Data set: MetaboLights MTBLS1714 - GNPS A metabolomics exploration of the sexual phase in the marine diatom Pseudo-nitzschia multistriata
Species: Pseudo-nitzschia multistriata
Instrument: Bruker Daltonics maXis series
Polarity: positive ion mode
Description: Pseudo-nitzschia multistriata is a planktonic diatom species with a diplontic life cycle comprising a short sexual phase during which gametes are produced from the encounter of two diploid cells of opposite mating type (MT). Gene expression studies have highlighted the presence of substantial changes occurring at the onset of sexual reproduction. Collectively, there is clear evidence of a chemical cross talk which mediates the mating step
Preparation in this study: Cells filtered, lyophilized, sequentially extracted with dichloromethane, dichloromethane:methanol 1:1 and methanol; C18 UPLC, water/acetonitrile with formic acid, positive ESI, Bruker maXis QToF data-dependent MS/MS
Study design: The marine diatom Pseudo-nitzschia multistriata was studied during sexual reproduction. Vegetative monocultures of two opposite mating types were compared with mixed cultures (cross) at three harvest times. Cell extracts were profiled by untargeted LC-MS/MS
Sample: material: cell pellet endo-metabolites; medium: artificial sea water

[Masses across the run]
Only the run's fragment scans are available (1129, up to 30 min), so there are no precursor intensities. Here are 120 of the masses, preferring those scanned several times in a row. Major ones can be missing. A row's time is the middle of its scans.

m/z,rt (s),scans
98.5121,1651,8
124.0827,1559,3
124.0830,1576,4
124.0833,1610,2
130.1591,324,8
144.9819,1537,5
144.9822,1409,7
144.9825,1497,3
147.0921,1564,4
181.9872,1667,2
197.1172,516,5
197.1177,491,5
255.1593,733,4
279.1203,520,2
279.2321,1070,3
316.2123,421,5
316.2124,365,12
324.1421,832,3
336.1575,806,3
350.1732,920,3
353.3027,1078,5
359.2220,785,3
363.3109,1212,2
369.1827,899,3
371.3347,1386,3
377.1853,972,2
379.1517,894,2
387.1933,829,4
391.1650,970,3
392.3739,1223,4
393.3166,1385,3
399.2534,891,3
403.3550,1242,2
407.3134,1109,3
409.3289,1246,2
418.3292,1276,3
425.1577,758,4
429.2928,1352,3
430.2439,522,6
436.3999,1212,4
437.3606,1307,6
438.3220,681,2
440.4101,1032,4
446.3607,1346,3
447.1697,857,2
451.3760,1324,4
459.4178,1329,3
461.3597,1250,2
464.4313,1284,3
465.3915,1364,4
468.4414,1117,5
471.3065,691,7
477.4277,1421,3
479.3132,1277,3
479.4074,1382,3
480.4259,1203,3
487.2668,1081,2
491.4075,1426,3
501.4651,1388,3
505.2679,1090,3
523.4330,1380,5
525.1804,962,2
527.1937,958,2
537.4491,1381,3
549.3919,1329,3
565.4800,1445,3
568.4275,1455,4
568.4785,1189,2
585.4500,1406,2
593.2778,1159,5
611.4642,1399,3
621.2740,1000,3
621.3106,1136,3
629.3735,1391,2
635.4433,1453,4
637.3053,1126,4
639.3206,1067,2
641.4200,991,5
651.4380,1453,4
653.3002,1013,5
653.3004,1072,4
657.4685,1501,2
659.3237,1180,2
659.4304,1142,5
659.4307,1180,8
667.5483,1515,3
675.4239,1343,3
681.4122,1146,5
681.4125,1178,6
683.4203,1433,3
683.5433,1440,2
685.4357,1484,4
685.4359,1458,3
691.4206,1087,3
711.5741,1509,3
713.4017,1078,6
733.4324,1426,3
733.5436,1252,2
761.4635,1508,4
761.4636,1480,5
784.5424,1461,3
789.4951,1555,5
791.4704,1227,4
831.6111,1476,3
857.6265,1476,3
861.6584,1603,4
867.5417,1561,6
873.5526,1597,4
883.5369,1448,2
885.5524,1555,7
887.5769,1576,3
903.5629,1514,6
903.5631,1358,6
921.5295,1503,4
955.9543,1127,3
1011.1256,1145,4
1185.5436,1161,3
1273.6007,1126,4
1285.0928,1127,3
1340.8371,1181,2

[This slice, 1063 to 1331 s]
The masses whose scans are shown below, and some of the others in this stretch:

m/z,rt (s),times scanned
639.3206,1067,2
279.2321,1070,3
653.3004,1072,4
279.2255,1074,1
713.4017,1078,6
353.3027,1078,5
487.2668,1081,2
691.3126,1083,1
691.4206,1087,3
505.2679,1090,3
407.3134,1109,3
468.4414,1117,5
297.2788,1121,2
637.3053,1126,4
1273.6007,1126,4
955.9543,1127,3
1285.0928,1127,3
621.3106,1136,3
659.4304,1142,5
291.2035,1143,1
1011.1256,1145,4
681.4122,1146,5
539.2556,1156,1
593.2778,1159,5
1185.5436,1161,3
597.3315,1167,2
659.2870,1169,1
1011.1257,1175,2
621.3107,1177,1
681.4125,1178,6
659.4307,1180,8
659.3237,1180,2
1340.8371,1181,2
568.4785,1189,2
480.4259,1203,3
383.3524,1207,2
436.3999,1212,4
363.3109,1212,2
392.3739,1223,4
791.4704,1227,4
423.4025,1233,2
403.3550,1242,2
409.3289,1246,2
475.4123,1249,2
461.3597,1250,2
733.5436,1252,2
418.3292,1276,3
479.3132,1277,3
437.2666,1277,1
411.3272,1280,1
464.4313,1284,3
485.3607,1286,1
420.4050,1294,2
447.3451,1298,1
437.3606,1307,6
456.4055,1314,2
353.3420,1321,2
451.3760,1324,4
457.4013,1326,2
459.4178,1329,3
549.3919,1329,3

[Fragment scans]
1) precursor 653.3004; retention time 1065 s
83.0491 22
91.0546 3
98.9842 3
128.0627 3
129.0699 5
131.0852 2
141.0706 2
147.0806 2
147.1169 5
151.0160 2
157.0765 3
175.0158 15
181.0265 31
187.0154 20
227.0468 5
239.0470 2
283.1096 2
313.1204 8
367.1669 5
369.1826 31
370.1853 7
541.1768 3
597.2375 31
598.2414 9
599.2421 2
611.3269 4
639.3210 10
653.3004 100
Best ion formula, uncertain: C33H51O9P2+. Confidence 0.54.
Peak assignments:
  83.0491 = C5H7O+
  91.0546 = C7H7+
  98.9842 = H4O4P+
  129.0699 = C10H9+
  131.0852 = C10H11+
  141.0706 = C11H9+
  147.0806 = C10H11O+
  147.1169 = C11H15+
  151.0160 = C4H8O4P+
  175.0158 = C6H8O4P+
  181.0265 = C5H10O5P+
  187.0154 = C7H8O4P+
  227.0468 = C10H12O4P+
  239.0470 = C11H12O4P+
  283.1096 = C14H20O4P+
  313.1204 = C15H22O5P+
  367.1669 = C19H28O5P+
  369.1826 = C19H30O5P+
  541.1768 = C25H35O9P2+ (loss of C8H16)
  597.2375 = C29H43O9P2+ (loss of C4H8)
  653.3004 = precursor

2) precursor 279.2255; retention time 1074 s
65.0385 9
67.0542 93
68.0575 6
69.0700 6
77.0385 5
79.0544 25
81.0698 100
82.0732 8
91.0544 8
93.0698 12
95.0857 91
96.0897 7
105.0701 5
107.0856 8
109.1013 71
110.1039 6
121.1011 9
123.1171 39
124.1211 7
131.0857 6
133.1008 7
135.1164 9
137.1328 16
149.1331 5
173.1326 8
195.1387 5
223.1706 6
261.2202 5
Small ions: 79.0544 C6H7+, 69.0700 C5H9+, 67.0542 C5H7+, 65.0385 C5H5+. No confident formula. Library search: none.

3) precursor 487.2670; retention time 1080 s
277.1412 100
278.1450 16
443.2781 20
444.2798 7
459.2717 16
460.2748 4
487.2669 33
Best ion formula, uncertain: C26H40NaO7+. Confidence 0.56.
Peak assignments:
  277.1412 = C14H22NaO4+
  443.2781 = C25H40NaO5+ (loss of CO2)
  459.2717 = C25H40NaO6+ (loss of CO)
  487.2669 = precursor
Structure candidates for C26H40O7 [M+Na]+, most likely first:
  Lasiojasmonate C, CCC=CCC1C(=O)CCC1CC(=O)OCC1C(C)OC(OCC2C(C)OC(=O)C2C)C1C: 0.46
  something else: 0.54

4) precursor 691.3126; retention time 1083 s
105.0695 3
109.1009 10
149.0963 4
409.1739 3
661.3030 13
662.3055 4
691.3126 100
Precursor loses CH2O to 661.3030. Small ions: 149.0963 C10H13O+, 109.1009 C8H13+, 105.0695 C8H9+. No confident formula. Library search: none.

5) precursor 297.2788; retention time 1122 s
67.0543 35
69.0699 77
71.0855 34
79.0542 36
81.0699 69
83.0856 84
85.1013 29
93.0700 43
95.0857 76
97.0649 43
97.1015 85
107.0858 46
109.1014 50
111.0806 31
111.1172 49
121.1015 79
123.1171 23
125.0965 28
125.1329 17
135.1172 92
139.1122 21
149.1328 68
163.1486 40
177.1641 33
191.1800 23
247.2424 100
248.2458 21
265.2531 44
Tentatively the lipid FA 18:1 methyl ester (C19H36O2, [M+H]+). Confidence 0.64.
Peak assignments:
  67.0543 = C5H7+
  69.0699 = C5H9+
  71.0855 = C5H11+
  79.0542 = C6H7+
  81.0699 = C6H9+
  83.0856 = C6H11+
  85.1013 = C6H13+
  93.0700 = C7H9+
  95.0857 = C7H11+
  97.0649 = C6H9O+
  97.1015 = C7H13+
  107.0858 = C8H11+
  109.1014 = C8H13+ (loss of C11H24O2)
  111.0806 = C7H11O+ (loss of C12H26O)
  111.1172 = C8H15+ (loss of C11H22O2)
  121.1015 = C9H13+
  123.1171 = C9H15+ (loss of C10H22O2)
  125.0965 = C8H13O+ (loss of C11H24O)
  125.1329 = C9H17+ (loss of C10H20O2)
  135.1172 = C10H15+
  139.1122 = C9H15O+ (loss of C10H22O)
  149.1328 = C11H17+
  163.1486 = C12H19+
  247.2424 = C18H31+
  265.2531 = C18H33O+ (loss of CH4O)

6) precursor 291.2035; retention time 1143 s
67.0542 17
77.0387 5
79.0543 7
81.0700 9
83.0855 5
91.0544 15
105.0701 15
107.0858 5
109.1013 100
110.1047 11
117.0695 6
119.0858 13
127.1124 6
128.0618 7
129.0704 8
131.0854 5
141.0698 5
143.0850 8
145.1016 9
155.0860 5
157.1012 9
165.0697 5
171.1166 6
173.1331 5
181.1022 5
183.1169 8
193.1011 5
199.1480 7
Small ions: 127.1124 C8H15O+, 109.1013 C8H13+, 91.0544 C7H7+, 83.0855 C6H11+, 81.0700 C6H9+, 79.0543 C6H7+, 67.0542 C5H7+. No confident formula. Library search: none.

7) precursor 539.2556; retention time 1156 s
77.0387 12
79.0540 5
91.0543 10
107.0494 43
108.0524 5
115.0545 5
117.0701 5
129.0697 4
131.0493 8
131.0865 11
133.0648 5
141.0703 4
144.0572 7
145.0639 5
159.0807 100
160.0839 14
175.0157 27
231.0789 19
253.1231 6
Small ions: 115.0545 C9H7+, 107.0494 C7H7O+, 91.0543 C7H7+, 77.0387 C6H5+. Ranked ion formulas (unconfirmed): C23H44N2O8PS+, score 0.18. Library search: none.

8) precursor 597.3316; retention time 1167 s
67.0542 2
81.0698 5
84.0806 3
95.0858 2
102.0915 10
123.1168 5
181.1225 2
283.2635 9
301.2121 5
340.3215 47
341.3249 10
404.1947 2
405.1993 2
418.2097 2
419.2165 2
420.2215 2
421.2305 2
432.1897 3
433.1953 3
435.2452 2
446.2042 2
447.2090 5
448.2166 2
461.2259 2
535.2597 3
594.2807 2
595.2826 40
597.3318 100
Small ions: 123.1168 C9H15+, 102.0915 C5H12NO+, 84.0806 C5H10N+, 81.0698 C6H9+. No confident formula. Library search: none.

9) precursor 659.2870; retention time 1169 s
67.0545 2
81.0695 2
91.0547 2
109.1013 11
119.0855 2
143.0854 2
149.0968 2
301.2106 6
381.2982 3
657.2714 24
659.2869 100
Small ions: 149.0968 C10H13O+, 143.0854 C11H11+, 119.0855 C9H11+, 109.1013 C8H13+, 91.0547 C7H7+, 81.0695 C6H9+, 67.0545 C5H7+. No confident formula. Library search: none.

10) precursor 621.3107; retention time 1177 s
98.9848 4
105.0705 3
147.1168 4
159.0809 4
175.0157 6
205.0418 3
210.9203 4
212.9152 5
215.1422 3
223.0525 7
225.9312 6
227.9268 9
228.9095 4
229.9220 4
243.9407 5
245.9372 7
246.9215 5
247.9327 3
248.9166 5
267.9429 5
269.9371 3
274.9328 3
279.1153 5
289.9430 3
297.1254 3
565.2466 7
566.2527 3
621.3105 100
Small ions: 147.1168 C11H15+, 105.0705 C8H9+. No confident formula. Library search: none.

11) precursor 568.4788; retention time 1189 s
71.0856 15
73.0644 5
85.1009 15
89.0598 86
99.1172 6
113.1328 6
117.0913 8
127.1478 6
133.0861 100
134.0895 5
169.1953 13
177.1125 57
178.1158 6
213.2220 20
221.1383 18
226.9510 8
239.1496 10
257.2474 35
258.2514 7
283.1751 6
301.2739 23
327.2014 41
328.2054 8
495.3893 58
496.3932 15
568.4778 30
C30H66NO8+; most likely C30H62O8 as [M+NH4]+. No structure assigned. Confidence 0.99. Class: Organooxygen compounds.
Peak assignments:
  71.0856 = C5H11+
  73.0644 = C4H9O+
  85.1009 = C6H13+
  99.1172 = C7H15+
  113.1328 = C8H17+
  117.0913 = C6H13O2+
  127.1478 = C9H19+
  169.1953 = C12H25+
  213.2220 = C14H29O+
  239.1496 = C10H23O6+
  257.2474 = C16H33O2+
  283.1751 = C12H27O7+
  301.2739 = C18H37O3+
  327.2014 = C14H31O8+
  495.3893 = C26H55O8+ (loss of C4H11N)
  568.4778 = precursor
Structure candidates for C30H62O8 [M+NH4]+, most likely first:
  CCCCCCCCCCCCOCCOCCOCCOCCOCCOCCOCCOC(C)(C)C (in silico): 0.11
  CCCCCCCCCCCCOCCOCCOCCOCCOCCOCCOCCOCCCC: 0.06
  CCCCCCCCCCCCCCCCOCCOCCOCCOCCOCCOCCOCCO: 0.04
  something else: 0.79

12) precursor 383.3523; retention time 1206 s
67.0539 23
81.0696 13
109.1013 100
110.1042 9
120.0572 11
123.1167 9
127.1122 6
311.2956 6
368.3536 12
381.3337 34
C24H47O3+; most likely C24H46O3 as [M+H]+. No structure assigned. Confidence 0.78.
Peak assignments:
  67.0539 = C5H7+
  81.0696 = C6H9+
  109.1013 = C8H13+
  123.1167 = C9H15+
  127.1122 = C8H15O+
  311.2956 = C20H39O2+ (loss of C4H8O)

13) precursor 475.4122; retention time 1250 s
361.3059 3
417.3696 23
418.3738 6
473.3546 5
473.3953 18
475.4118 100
Ranked ion formulas (unconfirmed): C26H55N2O5+, score 0.09. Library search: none.

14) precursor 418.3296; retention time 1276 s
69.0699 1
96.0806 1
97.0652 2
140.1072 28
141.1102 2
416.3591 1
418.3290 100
Small ions: 140.1072 C8H14NO+, 97.0652 C6H9O+. No confident formula. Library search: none.

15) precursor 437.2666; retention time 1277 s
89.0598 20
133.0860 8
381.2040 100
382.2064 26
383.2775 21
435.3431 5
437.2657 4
Precursor loses C4H8 to 381.2040. Small ions: 133.0860 C6H13O3+, 89.0598 C4H9O2+. Ranked ion formulas (unconfirmed): C21H42O7P+, score 0.15. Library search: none.

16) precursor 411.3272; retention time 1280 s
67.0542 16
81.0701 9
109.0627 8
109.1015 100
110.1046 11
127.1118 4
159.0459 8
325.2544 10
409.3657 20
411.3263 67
Small ions: 109.1015 C8H13+, 81.0701 C6H9+, 67.0542 C5H7+. Ranked ion formulas (unconfirmed): C28H43O2+, score 0.25. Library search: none.

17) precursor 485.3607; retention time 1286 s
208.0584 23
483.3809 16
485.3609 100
The ion is C26H54KO5+. Another ion of the same compound would help confirm this.

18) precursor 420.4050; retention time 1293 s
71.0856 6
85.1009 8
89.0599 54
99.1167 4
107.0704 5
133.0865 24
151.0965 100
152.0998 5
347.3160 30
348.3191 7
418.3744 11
[M+NH4]+ of C24H50O4; a weak lead is 2-[2-(2-octadecoxyethoxy)ethoxy]ethanol, CCCCCCCCCCCCCCCCCCOCCOCCOCCO or something close to it. Confidence 0.61. Class: Organooxygen compounds.
Peak assignments:
  71.0856 = C5H11+
  85.1009 = C6H13+
  99.1167 = C7H15+
  107.0704 = C4H11O3+
  151.0965 = C6H15O4+
  347.3160 = C20H43O4+ (loss of C4H11N)

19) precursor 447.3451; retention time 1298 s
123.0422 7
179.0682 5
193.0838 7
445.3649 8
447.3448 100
C26H48NaO4+; most likely C26H48O4 as [M+Na]+. No structure assigned. Confidence 0.72.
Peak assignments:
  123.0422 = C5H8NaO2+
  179.0682 = C8H12NaO3+
  193.0838 = C9H14NaO3+
  447.3448 = precursor
Structure candidates for C26H48O4 [M+Na]+, most likely first:
  DINCH, CC(C)CCCCCCOC(=O)C1CCCCC1C(=O)OCCCCCCC(C)C: 0.17
  something else: 0.83

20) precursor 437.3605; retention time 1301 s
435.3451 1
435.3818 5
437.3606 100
Best ion formula, uncertain: C25H50NaO4+. A better scan would help confirm this.

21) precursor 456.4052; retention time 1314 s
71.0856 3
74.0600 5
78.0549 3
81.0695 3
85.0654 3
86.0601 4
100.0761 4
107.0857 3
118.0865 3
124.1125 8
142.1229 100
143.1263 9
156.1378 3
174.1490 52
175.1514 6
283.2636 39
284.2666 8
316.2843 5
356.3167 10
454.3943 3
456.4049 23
Best ion formula, uncertain: C27H54NO4+. Confidence 0.62.
Peak assignments:
  74.0600 = C3H8NO+
  86.0601 = C4H8NO+
  124.1125 = C8H14N+
  142.1229 = C8H16NO+
  174.1490 = C9H20NO2+
  283.2636 = C18H35O2+ (loss of C9H19NO2)
  316.2843 = C18H38NO3+ (loss of C9H16O)
  356.3167 = C21H42NO3+ (loss of C6H12O)
  456.4049 = precursor

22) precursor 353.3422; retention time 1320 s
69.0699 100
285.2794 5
The ion is C23H45O2+. Confidence 0.99.
Peak assignments:
  69.0699 = C5H9+
  285.2794 = C18H37O2+ (loss of C5H8)

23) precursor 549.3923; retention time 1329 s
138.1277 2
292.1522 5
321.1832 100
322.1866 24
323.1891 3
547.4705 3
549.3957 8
C34H54NaO4+; most likely C34H54O4 as [M+Na]+. No structure assigned. Confidence 0.70.
Peak assignments:
  321.1832 = C20H26NaO2+
  549.3957 = precursor
Structure candidates for C34H54O4 [M+Na]+, most likely first:
  CCCCCCCCCCCCCC(=O)OC12CC(C)C3C4C=C(C)C(=O)C4CC(CO)=CC3C1C2(C)C: 0.12
  CCCCCCCCCCCCCC(=O)OCC(C)C1=C2C3=CC=C(C=O)CC(O)C3(C)CCC2(C)CC1 (in silico): 0.07
  something else: 0.81

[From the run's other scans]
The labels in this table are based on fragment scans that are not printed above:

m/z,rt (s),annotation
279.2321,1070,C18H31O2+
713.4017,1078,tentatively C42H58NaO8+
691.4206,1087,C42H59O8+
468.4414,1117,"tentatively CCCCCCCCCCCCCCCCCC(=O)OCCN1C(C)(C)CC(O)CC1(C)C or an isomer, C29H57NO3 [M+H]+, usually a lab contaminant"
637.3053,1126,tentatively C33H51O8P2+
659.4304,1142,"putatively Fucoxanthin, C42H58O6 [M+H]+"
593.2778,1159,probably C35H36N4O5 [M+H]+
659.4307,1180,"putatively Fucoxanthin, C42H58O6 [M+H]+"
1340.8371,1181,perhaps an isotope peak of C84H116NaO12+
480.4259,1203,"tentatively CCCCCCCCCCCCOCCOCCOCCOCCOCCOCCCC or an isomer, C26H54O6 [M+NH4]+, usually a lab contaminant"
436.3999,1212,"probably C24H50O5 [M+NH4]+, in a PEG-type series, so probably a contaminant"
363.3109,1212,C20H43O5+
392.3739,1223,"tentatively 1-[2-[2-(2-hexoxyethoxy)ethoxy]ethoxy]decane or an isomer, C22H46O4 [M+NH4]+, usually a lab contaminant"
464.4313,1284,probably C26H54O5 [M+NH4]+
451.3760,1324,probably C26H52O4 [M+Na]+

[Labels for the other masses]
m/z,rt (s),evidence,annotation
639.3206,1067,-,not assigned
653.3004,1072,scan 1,tentatively C33H51O9P2+
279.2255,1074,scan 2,not assigned
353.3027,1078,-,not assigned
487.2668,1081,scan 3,tentatively C26H40NaO7+
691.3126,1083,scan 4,not assigned
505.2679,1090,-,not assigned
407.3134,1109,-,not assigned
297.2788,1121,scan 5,"tentatively FA 18:1 methyl ester, C19H36O2 [M+H]+"
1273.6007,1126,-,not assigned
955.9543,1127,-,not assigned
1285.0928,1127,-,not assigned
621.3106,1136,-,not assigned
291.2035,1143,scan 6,not assigned
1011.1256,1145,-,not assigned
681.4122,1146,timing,probably [M+Na]+ of the molecule that gives 659.4304 (putatively Fucoxanthin)
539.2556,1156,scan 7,not assigned
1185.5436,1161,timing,probably [2M+H]+ of the molecule that gives 593.2778 (C35H36N4O5)
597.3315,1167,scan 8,not assigned
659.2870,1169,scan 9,not assigned
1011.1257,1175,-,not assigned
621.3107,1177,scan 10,not assigned
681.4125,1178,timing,probably [M+Na]+ of the molecule that gives 659.4307 (putatively Fucoxanthin)
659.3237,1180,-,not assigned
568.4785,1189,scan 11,"probably C30H62O8 [M+NH4]+, in a PEG-type series, so probably a contaminant"
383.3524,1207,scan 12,probably C24H46O3 [M+H]+
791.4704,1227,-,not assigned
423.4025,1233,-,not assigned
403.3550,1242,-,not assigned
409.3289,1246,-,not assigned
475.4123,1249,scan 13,not assigned
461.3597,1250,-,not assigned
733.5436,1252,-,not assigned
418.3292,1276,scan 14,not assigned
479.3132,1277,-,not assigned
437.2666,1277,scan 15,not assigned
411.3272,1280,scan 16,not assigned
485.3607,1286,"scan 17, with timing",probably [M+K]+ of the molecule that gives 464.4313 (C26H54O5)
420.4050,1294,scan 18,"tentatively 2-[2-(2-octadecoxyethoxy)ethoxy]ethanol or an isomer, C24H50O4 [M+NH4]+, usually a lab contaminant"
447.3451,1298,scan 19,probably C26H48O4 [M+Na]+
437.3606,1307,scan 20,tentatively C25H50NaO4+
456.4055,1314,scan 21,tentatively C27H54NO4+
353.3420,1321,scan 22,C23H45O2+
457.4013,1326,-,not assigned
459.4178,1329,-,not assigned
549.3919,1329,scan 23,probably C34H54O4 [M+Na]+

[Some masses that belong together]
- At 1142 s, 2 masses probably come from one molecule, putatively Fucoxanthin (C42H58O6): 659.4304 [M+H]+ and 681.4122 [M+Na]+.
- At 1159 s, 2 masses probably come from one molecule, C35H36N4O5: 593.2778 [M+H]+ and 1185.5436 [2M+H]+.
- At 1180 s, 2 masses probably come from one molecule, putatively Fucoxanthin (C42H58O6): 659.4307 [M+H]+ and 681.4125 [M+Na]+.
- At 1284 s, 2 masses probably come from one molecule, C26H54O5: 464.4313 [M+NH4]+ and 485.3607 [M+K]+.